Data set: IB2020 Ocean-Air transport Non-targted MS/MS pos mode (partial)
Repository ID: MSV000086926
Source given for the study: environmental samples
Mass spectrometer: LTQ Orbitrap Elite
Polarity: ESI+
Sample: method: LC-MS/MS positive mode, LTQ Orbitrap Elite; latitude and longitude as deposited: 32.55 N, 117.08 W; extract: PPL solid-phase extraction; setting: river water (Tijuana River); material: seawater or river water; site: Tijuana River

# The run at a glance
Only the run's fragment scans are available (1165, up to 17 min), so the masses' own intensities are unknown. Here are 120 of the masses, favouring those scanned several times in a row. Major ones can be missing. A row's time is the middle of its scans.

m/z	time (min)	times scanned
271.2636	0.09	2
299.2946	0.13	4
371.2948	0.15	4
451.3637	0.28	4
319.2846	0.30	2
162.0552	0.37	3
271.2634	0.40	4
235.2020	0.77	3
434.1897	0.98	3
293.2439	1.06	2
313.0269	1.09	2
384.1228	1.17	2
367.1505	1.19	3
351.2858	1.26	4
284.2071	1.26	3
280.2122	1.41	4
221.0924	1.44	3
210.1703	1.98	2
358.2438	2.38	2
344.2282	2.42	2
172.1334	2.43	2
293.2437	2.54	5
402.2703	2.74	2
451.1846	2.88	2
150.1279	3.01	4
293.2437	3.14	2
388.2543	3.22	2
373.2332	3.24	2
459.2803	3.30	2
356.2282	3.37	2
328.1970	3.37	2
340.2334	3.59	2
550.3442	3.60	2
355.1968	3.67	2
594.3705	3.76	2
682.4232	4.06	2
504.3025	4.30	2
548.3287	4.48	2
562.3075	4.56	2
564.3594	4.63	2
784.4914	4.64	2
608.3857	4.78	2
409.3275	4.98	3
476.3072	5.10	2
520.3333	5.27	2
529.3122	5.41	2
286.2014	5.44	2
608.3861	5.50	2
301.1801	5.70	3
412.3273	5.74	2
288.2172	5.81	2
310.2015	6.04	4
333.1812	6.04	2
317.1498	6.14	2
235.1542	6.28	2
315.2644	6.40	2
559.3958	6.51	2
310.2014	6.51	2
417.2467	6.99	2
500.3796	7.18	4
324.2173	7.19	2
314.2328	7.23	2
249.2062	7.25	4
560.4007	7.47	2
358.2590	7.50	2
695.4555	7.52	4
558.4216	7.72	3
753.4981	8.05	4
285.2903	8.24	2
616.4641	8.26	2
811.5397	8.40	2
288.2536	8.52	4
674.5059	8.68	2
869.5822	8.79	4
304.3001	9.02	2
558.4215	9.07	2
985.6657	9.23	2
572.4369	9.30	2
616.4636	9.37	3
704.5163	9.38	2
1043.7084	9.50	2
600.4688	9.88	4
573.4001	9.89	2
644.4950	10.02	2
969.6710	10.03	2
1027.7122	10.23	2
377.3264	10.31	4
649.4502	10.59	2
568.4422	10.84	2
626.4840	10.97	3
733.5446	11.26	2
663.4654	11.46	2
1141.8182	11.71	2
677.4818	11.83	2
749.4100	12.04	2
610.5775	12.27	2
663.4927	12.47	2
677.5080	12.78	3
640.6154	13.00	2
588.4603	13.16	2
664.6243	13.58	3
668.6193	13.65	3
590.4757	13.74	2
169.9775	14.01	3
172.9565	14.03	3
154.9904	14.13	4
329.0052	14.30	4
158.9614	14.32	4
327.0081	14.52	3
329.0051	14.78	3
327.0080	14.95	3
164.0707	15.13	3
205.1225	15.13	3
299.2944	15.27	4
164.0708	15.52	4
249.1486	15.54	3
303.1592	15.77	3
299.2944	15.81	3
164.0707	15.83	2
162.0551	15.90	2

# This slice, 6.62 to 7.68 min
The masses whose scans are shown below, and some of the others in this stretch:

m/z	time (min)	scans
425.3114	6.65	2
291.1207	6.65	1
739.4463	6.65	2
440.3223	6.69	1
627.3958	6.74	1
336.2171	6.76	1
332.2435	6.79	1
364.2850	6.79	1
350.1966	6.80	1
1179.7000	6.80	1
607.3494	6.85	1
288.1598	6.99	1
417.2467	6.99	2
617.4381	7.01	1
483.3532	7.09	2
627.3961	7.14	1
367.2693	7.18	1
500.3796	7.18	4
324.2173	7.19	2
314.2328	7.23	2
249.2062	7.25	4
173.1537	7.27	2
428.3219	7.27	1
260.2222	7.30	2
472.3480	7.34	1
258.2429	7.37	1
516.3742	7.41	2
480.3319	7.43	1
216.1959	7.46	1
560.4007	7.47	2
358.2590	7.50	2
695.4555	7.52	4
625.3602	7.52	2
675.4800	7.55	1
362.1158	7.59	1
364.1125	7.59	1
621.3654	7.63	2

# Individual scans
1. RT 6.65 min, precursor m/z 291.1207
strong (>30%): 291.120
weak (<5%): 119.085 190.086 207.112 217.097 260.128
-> Low-mass fragments fit 119.085 C9H11+. No confident formula. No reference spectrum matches.

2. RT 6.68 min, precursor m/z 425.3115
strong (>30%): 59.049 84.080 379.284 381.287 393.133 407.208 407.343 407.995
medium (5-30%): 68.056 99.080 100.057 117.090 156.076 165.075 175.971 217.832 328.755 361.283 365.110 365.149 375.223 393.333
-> Low-mass fragments fit 156.076 C6H10N3O2+, 99.080 C6H11O+, 84.080 C5H10N+, 59.049 C3H7O+. No confident formula. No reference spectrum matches.

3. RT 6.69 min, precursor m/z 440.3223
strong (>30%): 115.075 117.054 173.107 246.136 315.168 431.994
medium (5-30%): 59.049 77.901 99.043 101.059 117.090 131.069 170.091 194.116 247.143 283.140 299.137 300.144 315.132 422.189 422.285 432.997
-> The ion is C21H46NO8+. A better scan would help confirm this.

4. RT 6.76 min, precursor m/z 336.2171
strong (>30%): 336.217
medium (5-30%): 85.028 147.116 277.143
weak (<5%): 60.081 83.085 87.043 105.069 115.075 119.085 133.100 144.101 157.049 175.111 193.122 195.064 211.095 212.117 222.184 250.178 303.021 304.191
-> The ion is C19H30NO4+.
Peak formulas, by exact mass: 60.081 = C3H10N+; 83.085 = C6H11+; 85.028 = C4H5O2+; 87.043 = C4H7O2+; 105.069 = C8H9+; 115.075 = C6H11O2+; 119.085 = C9H11+; 133.100 = C10H13+; 144.101 = C7H14NO2+; 147.116 = C11H15+; 157.049 = C7H9O4+; 175.111 = C12H15O+; 193.122 = C12H17O2+; 195.064 = C10H11O4+; 211.095 = C11H15O4+; 222.184 = C14H24NO+; 277.143 = C16H21O4+ loss of C3H9N; 336.217 = C19H30NO4+ precursor

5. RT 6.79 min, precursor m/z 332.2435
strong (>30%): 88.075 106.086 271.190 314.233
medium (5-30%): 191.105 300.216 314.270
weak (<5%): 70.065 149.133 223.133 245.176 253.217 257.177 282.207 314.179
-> Likely formula C17H33NO5 ([M+H]+, ion C17H34NO5+).
Candidates for C17H33NO5 [M+H]+, with the chance of each: O=C(O)CCCCCCCCCCCC(=O)OCCNCCO (in silico) 0.16; not listed 0.84
Peak formulas, by exact mass: 88.075 = C4H10NO+; 106.086 = C4H12NO2+; 271.190 = C15H27O4+ loss of C2H7NO; 300.216 = C16H30NO4+ loss of CH4O

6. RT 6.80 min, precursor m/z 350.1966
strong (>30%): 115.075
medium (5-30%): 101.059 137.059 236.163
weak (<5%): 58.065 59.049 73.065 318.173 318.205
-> Best ion formula, uncertain: C19H28NO5+.
Peak formulas, by exact mass: 58.065 = C3H8N+; 59.049 = C3H7O+; 73.065 = C4H9O+; 101.059 = C5H9O2+; 115.075 = C6H11O2+; 137.059 = C8H9O2+; 236.163 = C14H22NO2+

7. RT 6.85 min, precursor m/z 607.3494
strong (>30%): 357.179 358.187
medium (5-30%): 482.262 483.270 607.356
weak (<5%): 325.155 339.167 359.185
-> Best ion formula, uncertain: C34H47N4O6+.
Candidates for C34H46N4O6 [M+H]+, with the chance of each: CCC1=C(C)C(Cc2[nH]c(C=C3N=C(CC4NC(=O)C(C)C4CC)C(C)=C3CCC(=O)O)c(CCC(=O)OC)c2C)NC1=O (in silico) 0.14; CCC1=C(C)C(Cc2[nH]c(C=C3N=C(CC4NC(=O)C(C)C4CC)C(C)=C3CCC(=O)OC)c(CCC(=O)O)c2C)NC1=O (in silico) 0.03; not listed 0.83
Peak formulas, by exact mass: 357.179 = C20H25N2O4+; 358.187 = C20H26N2O4+•; 482.262 = C27H36N3O5+

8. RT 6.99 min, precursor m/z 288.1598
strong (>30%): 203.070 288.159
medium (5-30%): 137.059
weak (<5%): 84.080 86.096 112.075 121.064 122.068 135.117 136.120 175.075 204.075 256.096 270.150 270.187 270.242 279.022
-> The ion is C17H22NO3+.
Peak formulas, by exact mass: 137.059 = C8H9O2+; 203.070 = C12H11O3+ loss of C5H11N; 288.159 = C17H22NO3+ precursor

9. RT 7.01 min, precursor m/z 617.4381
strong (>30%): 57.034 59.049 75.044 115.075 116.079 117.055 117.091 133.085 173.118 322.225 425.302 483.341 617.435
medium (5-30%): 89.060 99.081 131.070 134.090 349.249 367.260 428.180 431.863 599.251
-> Best ion formula, uncertain: C30H63O12+. What was isolated is the M+2 isotope of that ion.

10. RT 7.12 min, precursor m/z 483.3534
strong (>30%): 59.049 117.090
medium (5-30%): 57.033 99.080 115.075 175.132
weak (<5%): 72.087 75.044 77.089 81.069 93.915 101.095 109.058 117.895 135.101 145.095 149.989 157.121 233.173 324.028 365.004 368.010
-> PPG (8), C24H50O9, [M+H]+, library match (level 2). SMILES CC(O)COC(C)COC(C)COC(C)COC(C)COC(C)COC(C)COC(C)CO.
Peak formulas, by exact mass: 57.033 = C3H5O+; 59.049 = C3H7O+; 99.080 = C6H11O+; 101.095 = C6H13O+; 115.075 = C6H11O2+; 117.090 = C6H13O2+; 175.132 = C9H19O3+

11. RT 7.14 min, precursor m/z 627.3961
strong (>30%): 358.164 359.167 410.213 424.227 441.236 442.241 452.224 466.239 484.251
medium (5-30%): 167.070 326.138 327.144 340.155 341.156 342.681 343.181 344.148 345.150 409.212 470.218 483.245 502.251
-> Low-mass fragments fit 167.070 C9H11O3+. No confident formula. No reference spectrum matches.

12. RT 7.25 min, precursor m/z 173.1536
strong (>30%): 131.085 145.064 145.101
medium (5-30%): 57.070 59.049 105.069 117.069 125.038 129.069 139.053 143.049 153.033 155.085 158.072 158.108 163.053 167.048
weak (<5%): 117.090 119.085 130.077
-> The ion is C10H21O2+.

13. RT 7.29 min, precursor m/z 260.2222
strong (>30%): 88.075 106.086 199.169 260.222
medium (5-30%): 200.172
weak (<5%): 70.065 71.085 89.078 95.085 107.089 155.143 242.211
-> [M+H]+ of C14H29NO3, probably N,N-bis(2-hydroxyethyl)decanamide, CCCCCCCCCC(=O)N(CCO)CCO.
Candidates for C14H29NO3 [M+H]+, with the chance of each: N,N-bis(2-hydroxyethyl)decanamide, CCCCCCCCCC(=O)N(CCO)CCO 0.77; not listed 0.23
Peak formulas, by exact mass: 70.065 = C4H8N+; 88.075 = C4H10NO+; 106.086 = C4H12NO2+ (piece *N(CCO)CCO); 199.169 = C12H23O2+ loss of C2H7NO; 260.222 = C14H30NO3+ precursor

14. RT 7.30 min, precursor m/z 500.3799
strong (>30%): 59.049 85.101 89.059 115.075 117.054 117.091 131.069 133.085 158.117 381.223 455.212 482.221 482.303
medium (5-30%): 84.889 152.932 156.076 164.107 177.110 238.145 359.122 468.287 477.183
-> Best ion formula, uncertain: C24H54NO9+. Class: Organooxygen compounds.
Peak formulas, by exact mass: 59.049 = C3H7O+; 85.101 = C6H13+; 89.059 = C4H9O2+; 115.075 = C6H11O2+; 117.054 = C5H9O3+; 117.091 = C6H13O2+; 131.069 = C6H11O3+; 133.085 = C6H13O3+; 158.117 = C8H16NO2+; 164.107 = C10H14NO+; 177.110 = C8H17O4+

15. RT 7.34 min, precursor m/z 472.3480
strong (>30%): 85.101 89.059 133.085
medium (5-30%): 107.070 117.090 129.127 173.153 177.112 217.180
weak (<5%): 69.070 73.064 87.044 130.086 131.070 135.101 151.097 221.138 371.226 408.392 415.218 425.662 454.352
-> Tentatively CCCCCCOCCOCCOCCOCCOCCOCCOCCOCCO (C22H46O9, [M+NH4]+). Class: Organooxygen compounds.
Candidates for C22H46O9 [M+NH4]+, with the chance of each: CCCCCCOCCOCCOCCOCCOCCOCCOCCOCCO 0.59; CCC(C)CCOCCOCCOCCOCCOCCOCCOCCOCCO 0.08; not listed 0.33
Peak formulas, by exact mass: 69.070 = C5H9+; 85.101 = C6H13+; 89.059 = C4H9O2+; 107.070 = C4H11O3+; 117.090 = C6H13O2+; 129.127 = C8H17O+; 133.085 = C6H13O3+; 173.153 = C10H21O2+; 177.112 = C8H17O4+

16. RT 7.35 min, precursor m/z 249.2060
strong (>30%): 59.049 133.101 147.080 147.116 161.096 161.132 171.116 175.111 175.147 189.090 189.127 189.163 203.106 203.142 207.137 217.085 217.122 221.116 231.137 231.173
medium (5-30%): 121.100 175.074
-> Best ion formula, uncertain: C13H29O4+. This spectrum alone may not be enough to confirm it.

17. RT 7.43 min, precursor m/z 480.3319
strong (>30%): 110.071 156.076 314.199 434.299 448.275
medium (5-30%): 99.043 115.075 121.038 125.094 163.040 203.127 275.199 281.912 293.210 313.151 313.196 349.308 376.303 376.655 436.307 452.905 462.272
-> The ion is C27H46NO6+. A better scan would help confirm this.

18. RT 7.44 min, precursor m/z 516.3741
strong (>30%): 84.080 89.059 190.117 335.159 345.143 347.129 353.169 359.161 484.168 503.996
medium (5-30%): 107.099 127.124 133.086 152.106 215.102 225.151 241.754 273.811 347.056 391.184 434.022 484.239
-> The ion is C24H54NO10+. A better scan would help confirm this.

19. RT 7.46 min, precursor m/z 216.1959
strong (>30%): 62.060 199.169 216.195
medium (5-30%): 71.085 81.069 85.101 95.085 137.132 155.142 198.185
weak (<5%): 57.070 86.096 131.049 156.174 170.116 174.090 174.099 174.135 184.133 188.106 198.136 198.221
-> Tentatively NAE 10:0, CCCCCCCCCC(=O)NCCO (C12H25NO2, [M+H]+).
Candidates for C12H25NO2 [M+H]+, with the chance of each: NAE 10:0, CCCCCCCCCC(=O)NCCO 0.66; 1-(2-hydroxyethylamino)dec-1-en-2-ol, CCCCCCCCC(O)=CNCCO 0.03; not listed 0.31
Peak formulas, by exact mass: 62.060 = C2H8NO+; 71.085 = C5H11+; 81.069 = C6H9+; 85.101 = C6H13+; 95.085 = C7H11+; 137.132 = C10H17+; 155.142 = C10H19O+ loss of C2H7NO; 198.185 = C12H24NO+ loss of H2O; 199.169 = C12H23O2+ loss of NH3; 216.195 = C12H26NO2+ precursor

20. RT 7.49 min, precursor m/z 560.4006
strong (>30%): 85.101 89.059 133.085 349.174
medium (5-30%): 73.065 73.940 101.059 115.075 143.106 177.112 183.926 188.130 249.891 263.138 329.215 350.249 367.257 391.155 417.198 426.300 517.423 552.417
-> Best ion formula, uncertain: C26H58NO11+.
Candidates for C26H54O11 [M+NH4]+, with the chance of each: CCCCCCOCCOCCOCCOCCOCCOCCOCCOCCOCCOCCO 0.14; not listed 0.86
Peak formulas, by exact mass: 73.065 = C4H9O+; 85.101 = C6H13+; 89.059 = C4H9O2+; 101.059 = C5H9O2+; 115.075 = C6H11O2+; 133.085 = C6H13O3+; 143.106 = C8H15O2+; 177.112 = C8H17O4+

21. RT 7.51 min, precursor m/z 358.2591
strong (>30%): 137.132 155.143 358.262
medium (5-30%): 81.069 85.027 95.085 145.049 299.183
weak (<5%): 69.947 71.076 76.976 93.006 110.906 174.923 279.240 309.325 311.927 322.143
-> Neutral losses: C3H9N to 299.183. Ranked ion formulas (unconfirmed): C19H36NO5+ 0.76. The first would be C19H35NO5 as [M+H]+. If C19H36NO5+: peaks explained: 299.183 C16H27O5+, 155.143 C10H19O+, 145.049 C6H9O4+, 137.132 C10H17+, 95.085 C7H11+, 85.027 C4H5O2+, 81.069 C6H9+. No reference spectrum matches.

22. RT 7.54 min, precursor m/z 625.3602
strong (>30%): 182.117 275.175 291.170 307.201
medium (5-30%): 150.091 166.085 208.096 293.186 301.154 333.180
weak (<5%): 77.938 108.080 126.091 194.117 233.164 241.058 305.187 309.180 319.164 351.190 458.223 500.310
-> Best ion formula, uncertain: C34H49N4O7+.
Peak formulas, by exact mass: 150.091 = C9H12NO+; 166.085 = C9H12NO2+; 182.117 = C10H16NO2+; 208.096 = C11H14NO3+; 275.175 = C16H23N2O2+; 291.170 = C16H23N2O3+; 301.154 = C17H21N2O3+; 307.201 = C17H27N2O3+; 333.180 = C18H25N2O4+; 351.190 = C18H27N2O5+

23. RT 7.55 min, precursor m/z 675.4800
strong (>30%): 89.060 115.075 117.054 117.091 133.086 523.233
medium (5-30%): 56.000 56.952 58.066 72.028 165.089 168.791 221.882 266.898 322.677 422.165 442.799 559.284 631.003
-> Best ion formula, uncertain: C33H69O13+. What was isolated is the M+2 isotope of that ion.

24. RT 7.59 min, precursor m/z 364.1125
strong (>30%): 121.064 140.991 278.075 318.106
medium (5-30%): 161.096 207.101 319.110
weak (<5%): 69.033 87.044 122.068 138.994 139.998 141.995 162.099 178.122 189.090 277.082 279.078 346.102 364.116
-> Best ion formula, uncertain: C19H21ClNO4+. What was isolated is the M+2 isotope of that ion.

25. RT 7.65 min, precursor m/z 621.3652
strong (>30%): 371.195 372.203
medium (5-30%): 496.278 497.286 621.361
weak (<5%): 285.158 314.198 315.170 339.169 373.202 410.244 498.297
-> Likely formula C35H48N4O6 ([M+H]+, ion C35H49N4O6+).
Candidates for C35H48N4O6 [M+H]+, with the chance of each: CCC1=C(C)C(Cc2[nH]c(C=C3N=C(CC4NC(=O)C(C)C4CC)C(C)=C3CCC(=O)OC)c(CCC(=O)OC)c2C)NC1=O (in silico) 0.18; not listed 0.82
Peak formulas, by exact mass: 371.195 = C21H27N2O4+; 372.203 = C21H28N2O4+•; 496.278 = C28H38N3O5+; 621.361 = C35H49N4O6+ precursor

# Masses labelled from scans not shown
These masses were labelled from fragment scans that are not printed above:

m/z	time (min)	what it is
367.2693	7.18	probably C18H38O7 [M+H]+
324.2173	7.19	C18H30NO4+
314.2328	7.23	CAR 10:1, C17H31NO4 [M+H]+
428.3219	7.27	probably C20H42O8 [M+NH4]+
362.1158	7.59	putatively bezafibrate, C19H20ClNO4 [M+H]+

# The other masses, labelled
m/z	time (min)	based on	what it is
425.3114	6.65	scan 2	unlabelled
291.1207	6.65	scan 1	unlabelled
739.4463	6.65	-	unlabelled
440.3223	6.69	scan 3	probably C21H46NO8+
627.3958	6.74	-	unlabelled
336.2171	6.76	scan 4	C19H30NO4+
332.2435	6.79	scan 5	probably C17H33NO5 [M+H]+
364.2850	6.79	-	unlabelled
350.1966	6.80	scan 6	tentatively C19H28NO5+
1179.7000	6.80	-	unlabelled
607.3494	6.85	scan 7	tentatively C34H47N4O6+
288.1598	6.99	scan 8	C17H22NO3+
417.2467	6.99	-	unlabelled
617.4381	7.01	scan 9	perhaps an isotope peak of C30H63O12+
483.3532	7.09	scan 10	putatively PPG (8), C24H50O9 [M+H]+, usually a lab contaminant
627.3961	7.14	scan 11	unlabelled
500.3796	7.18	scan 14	tentatively C24H54NO9+
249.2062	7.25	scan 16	tentatively C13H29O4+
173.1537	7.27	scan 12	probably C10H21O2+
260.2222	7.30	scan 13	likely N,N-bis(2-hydroxyethyl)decanamide, C14H29NO3 [M+H]+, usually a lab contaminant
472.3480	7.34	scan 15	tentatively CCCCCCOCCOCCOCCOCCOCCOCCOCCOCCO, C22H46O9 [M+NH4]+, usually a lab contaminant
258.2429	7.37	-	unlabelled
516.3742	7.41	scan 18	probably C24H54NO10+
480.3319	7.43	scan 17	probably C27H46NO6+
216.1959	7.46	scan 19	tentatively NAE 10:0, C12H25NO2 [M+H]+
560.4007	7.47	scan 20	tentatively C26H58NO11+
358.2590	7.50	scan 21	unlabelled
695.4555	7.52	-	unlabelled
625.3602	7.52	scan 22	tentatively C34H49N4O7+
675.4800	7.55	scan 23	perhaps an isotope peak of C33H69O13+
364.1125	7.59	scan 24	perhaps an isotope peak of C19H21ClNO4+
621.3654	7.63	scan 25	probably C35H48N4O6 [M+H]+